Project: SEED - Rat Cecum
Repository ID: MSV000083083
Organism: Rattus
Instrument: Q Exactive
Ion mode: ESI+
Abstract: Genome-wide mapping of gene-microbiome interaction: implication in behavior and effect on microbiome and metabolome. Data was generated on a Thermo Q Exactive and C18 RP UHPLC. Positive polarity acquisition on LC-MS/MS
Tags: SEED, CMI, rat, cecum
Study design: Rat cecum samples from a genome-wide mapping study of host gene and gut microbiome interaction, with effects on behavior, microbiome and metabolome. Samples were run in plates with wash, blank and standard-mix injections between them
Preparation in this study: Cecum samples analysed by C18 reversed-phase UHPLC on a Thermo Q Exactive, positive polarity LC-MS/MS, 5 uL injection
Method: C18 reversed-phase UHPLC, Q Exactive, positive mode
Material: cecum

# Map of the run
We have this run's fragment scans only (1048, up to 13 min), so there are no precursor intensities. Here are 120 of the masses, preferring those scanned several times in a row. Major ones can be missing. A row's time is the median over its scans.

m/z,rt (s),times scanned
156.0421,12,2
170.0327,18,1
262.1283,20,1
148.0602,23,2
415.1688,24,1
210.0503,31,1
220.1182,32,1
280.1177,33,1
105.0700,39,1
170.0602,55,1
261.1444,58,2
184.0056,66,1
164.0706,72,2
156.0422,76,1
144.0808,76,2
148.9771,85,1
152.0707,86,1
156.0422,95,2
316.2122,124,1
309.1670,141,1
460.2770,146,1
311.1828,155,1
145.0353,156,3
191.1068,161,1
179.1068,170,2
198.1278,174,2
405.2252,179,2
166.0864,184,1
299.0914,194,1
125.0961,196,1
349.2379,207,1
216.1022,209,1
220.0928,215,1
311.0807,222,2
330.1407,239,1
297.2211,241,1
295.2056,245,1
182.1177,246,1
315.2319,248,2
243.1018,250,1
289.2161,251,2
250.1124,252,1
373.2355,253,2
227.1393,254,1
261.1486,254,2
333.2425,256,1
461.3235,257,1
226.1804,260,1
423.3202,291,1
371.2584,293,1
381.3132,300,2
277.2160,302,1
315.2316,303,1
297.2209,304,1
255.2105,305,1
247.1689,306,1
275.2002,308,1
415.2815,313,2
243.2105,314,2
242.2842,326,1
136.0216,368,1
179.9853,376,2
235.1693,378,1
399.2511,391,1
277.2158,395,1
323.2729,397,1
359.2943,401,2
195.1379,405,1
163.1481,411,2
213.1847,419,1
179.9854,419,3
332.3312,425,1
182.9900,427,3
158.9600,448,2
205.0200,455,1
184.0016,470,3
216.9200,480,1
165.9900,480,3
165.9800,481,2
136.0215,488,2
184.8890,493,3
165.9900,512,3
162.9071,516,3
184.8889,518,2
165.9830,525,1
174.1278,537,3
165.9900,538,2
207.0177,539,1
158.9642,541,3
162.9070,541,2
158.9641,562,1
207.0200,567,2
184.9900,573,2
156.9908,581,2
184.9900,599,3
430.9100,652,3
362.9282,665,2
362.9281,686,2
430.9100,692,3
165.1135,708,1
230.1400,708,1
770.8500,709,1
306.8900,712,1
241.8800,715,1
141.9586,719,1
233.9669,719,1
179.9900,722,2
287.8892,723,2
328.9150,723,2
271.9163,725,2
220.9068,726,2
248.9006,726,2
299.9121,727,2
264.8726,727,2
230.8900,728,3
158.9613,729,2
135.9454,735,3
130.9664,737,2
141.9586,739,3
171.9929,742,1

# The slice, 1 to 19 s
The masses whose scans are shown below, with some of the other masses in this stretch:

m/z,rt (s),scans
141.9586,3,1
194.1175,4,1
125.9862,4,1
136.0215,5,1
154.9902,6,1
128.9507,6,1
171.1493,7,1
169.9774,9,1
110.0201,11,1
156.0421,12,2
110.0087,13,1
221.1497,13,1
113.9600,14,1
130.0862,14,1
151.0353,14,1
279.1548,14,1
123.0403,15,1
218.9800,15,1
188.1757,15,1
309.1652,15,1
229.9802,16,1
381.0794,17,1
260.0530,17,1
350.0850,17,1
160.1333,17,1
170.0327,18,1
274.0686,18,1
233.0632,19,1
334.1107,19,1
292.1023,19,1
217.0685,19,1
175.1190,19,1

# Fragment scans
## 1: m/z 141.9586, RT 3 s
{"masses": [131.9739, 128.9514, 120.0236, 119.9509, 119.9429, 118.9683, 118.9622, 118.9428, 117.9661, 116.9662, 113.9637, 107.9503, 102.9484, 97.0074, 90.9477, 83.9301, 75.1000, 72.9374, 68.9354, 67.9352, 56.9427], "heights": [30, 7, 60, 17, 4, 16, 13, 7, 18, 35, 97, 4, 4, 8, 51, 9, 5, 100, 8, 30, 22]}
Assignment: Likely inorganic or metal-containing ion. Confidence 0.80.

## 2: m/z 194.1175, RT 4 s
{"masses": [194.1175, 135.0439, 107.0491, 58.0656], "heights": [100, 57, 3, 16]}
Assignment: Tentatively (4-carboxyphenyl)methyl-trimethylazanium, C[N+](C)(C)Cc1ccc(C(=O)O)cc1 (C11H16NO2, [M]+). Confidence 0.58.
Possible structures for C11H16NO2 [M]+ (probability):
  58% (4-carboxyphenyl)methyl-trimethylazanium, C[N+](C)(C)Cc1ccc(C(=O)O)cc1
  6% (3-carboxyphenyl)methyl-trimethylazanium, C[N+](C)(C)Cc1cccc(C(=O)O)c1
  36% not listed
Peak formulas, by exact mass:
  194.1175 = C11H16NO2+ (precursor)
  135.0439 = C8H7O2+ (loss of C3H9N)
  107.0491 = C7H7O+ (loss of C4H9NO)
  58.0656 = C3H8N+

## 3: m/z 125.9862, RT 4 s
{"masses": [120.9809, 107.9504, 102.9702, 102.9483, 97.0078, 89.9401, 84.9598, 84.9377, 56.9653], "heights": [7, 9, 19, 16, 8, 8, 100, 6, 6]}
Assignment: Likely inorganic or metal-containing ion. Confidence 0.80.

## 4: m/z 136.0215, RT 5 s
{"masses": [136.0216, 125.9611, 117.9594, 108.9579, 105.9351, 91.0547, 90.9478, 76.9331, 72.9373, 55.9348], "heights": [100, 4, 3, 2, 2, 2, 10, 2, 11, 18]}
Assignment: Likely inorganic or metal-containing ion. Confidence 0.80.

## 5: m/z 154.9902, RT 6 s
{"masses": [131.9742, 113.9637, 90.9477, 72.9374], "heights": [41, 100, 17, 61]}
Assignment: Likely inorganic or metal-containing ion. Confidence 0.80.

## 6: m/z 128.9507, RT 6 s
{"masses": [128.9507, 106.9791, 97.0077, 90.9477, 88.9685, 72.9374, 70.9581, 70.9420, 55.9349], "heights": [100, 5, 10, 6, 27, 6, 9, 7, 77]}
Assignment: Likely inorganic or metal-containing ion. Confidence 0.80.

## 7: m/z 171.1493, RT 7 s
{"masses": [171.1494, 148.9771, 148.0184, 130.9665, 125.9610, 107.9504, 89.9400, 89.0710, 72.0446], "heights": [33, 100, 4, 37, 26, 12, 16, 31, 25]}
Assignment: Ion formula probably C9H19N2O+. Some main peaks are unassigned, so the spectrum may be mixed.

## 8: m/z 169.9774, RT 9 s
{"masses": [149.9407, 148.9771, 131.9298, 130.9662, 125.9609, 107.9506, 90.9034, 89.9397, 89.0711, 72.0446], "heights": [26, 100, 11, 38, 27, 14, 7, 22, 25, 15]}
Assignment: Likely inorganic or metal-containing ion. Confidence 0.80.

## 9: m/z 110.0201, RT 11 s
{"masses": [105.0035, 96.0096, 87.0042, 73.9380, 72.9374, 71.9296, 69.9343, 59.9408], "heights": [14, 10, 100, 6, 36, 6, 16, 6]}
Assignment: Likely inorganic or metal-containing ion. This scan alone may not settle the call. Confidence 0.90.

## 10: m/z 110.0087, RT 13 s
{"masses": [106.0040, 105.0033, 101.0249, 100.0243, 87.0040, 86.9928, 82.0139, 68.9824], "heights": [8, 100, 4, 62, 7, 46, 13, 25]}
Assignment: Probably not a sample metabolite as such: magnesium adduct ion, MgC3H4NO2+. Confidence 0.96.

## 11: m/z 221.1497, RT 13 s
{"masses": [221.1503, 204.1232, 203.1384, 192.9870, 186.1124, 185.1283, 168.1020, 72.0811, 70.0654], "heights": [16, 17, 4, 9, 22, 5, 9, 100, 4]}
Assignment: Composition C9H21N2O4+; not identified further. Confidence 0.99. Likely class: Organooxygen compounds.
Peak formulas, by exact mass:
  221.1503 = C9H21N2O4+ (precursor)
  204.1232 = C9H18NO4+ (loss of NH3)
  203.1384 = C9H19N2O3+ (loss of H2O)
  186.1124 = C9H16NO3+ (loss of H2O + NH3)
  185.1283 = C9H17N2O2+ (loss of 2 H2O)
  168.1020 = C9H14NO2+ (loss of 2 H2O + NH3)
  72.0811 = C4H10N+
  70.0654 = C4H8N+

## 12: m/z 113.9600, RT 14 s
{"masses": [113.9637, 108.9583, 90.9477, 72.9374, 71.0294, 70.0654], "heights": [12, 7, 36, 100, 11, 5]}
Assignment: Likely inorganic or metal-containing ion. Confidence 0.80.

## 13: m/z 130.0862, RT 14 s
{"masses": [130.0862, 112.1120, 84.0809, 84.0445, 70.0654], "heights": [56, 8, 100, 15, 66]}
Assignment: Level 3: related to the [M+H]+ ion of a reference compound, CCNC(CC(=O)O)C(=O)O, with -O2 (-31.9898 Da). Ion C6H12NO2+, neutral C6H11NO2. Probably two oxygens fewer; the site is not known. The link is tentative.
Peak formulas, by exact mass:
  130.0862 = C6H12NO2+ (precursor)
  84.0809 = C5H10N+ (loss of CH2O2)
  70.0654 = C4H8N+ (loss of C2H4O2)

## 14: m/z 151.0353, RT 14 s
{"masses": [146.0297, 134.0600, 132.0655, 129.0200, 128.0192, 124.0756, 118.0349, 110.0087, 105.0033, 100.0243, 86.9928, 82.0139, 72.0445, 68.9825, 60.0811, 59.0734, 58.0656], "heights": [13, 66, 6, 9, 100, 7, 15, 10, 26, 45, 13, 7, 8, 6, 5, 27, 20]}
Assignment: Probably not a sample metabolite as such: magnesium adduct ion, MgC5H7N2O2+. Confidence 0.65.

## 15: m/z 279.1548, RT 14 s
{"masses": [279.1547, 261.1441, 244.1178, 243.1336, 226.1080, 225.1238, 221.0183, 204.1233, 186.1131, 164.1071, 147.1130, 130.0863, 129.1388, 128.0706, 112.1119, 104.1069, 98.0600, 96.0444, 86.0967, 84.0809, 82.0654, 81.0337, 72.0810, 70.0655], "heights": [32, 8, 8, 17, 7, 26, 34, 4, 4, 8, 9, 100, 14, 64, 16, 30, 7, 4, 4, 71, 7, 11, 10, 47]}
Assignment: C11H23N2O6+; most likely C11H22N2O6 as [M+H]+. No structure assigned. Confidence 0.96. Likely class: Carboxylic acids and derivatives.
Possible structures for C11H22N2O6 [M+H]+ (probability):
  40% NC(CCCCNCC(=O)C(O)C(O)CO)C(=O)O
  23% NC(CCCCNCC1(O)OCC(O)C1O)C(=O)O
  37% not listed
Peak formulas, by exact mass:
  279.1547 = C11H23N2O6+ (precursor)
  261.1441 = C11H21N2O5+ (loss of H2O)
  244.1178 = C11H18NO5+ (loss of H2O + NH3)
  243.1336 = C11H19N2O4+ (loss of 2 H2O)
  226.1080 = C11H16NO4+ (loss of 2 H2O + NH3)
  225.1238 = C11H17N2O3+ (loss of 3 H2O)
  204.1233 = C9H18NO4+ (loss of C2H5NO2)
  186.1131 = C9H16NO3+ (loss of C2H7NO3)
  164.1071 = C10H14NO+
  147.1130 = C6H15N2O2+
  130.0863 = C6H12NO2+
  129.1388 = C7H17N2+
  128.0706 = C6H10NO2+
  112.1119 = C7H14N+
  104.1069 = C5H14NO+
  98.0600 = C5H8NO+
  96.0444 = C5H6NO+
  86.0967 = C5H12N+
  84.0809 = C5H10N+
  82.0654 = C5H8N+
  81.0337 = C5H5O+
  72.0810 = C4H10N+
  70.0655 = C4H8N+

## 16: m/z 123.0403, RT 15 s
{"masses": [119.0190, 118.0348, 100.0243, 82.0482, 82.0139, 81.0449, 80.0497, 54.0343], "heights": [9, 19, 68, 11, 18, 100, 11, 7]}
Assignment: Probably not a sample metabolite as such: magnesium adduct ion, MgC4H7N2O+. Confidence 0.65.

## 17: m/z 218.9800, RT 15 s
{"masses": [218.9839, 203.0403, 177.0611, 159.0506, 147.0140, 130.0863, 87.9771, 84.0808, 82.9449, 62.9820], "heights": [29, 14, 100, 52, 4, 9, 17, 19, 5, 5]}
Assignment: Likely inorganic or metal-containing ion. This scan alone may not settle the call. Confidence 0.78.

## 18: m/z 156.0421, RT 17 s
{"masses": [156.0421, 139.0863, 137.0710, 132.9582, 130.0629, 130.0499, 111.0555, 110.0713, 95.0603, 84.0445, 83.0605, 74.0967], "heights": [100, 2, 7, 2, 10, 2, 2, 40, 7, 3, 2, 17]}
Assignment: Likely inorganic or metal-containing ion. This scan alone may not settle the call. Confidence 0.78.

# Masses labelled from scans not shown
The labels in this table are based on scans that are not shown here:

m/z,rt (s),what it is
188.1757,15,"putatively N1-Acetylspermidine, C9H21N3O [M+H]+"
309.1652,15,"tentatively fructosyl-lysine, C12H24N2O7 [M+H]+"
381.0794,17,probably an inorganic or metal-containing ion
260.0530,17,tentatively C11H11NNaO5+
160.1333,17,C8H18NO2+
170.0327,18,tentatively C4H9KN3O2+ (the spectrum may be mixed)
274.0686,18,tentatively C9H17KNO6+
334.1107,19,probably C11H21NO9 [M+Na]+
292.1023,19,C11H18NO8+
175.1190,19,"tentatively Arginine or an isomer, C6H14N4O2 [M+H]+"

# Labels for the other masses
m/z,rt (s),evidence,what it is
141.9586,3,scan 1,probably an inorganic or metal-containing ion
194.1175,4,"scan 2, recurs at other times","tentatively (4-carboxyphenyl)methyl-trimethylazanium, C11H16NO2 [M]+, usually a lab contaminant (perhaps background, or a peak's tail)"
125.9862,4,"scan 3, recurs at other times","probably an inorganic or metal-containing ion (perhaps background, or a peak's tail)"
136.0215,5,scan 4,probably an inorganic or metal-containing ion
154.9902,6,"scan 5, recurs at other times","probably an inorganic or metal-containing ion (perhaps background, or a peak's tail)"
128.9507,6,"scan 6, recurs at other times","probably an inorganic or metal-containing ion (perhaps background, or a peak's tail)"
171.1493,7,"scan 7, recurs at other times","tentatively C9H19N2O+ (the spectrum may be mixed) (perhaps background, or a peak's tail)"
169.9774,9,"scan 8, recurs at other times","probably an inorganic or metal-containing ion (perhaps background, or a peak's tail)"
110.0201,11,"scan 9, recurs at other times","probably an inorganic or metal-containing ion (perhaps background, or a peak's tail)"
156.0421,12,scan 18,probably an inorganic or metal-containing ion
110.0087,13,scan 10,probably a magnesium adduct ion
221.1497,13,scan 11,C9H21N2O4+
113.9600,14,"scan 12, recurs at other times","probably an inorganic or metal-containing ion (perhaps background, or a peak's tail)"
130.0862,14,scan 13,probably C6H11NO2 [M+H]+
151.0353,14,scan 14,probably a magnesium adduct ion
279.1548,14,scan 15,probably C11H22N2O6 [M+H]+
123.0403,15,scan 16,probably a magnesium adduct ion
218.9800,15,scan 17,probably an inorganic or metal-containing ion
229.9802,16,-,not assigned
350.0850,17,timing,probably [M+K]+ of the molecule that gives 334.1107 (C11H21NO9)
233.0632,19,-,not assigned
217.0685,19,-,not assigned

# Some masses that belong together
- At 19 s, 2 masses probably come from one molecule, C11H21NO9: 334.1107 [M+Na]+ and 350.0850 [M+K]+.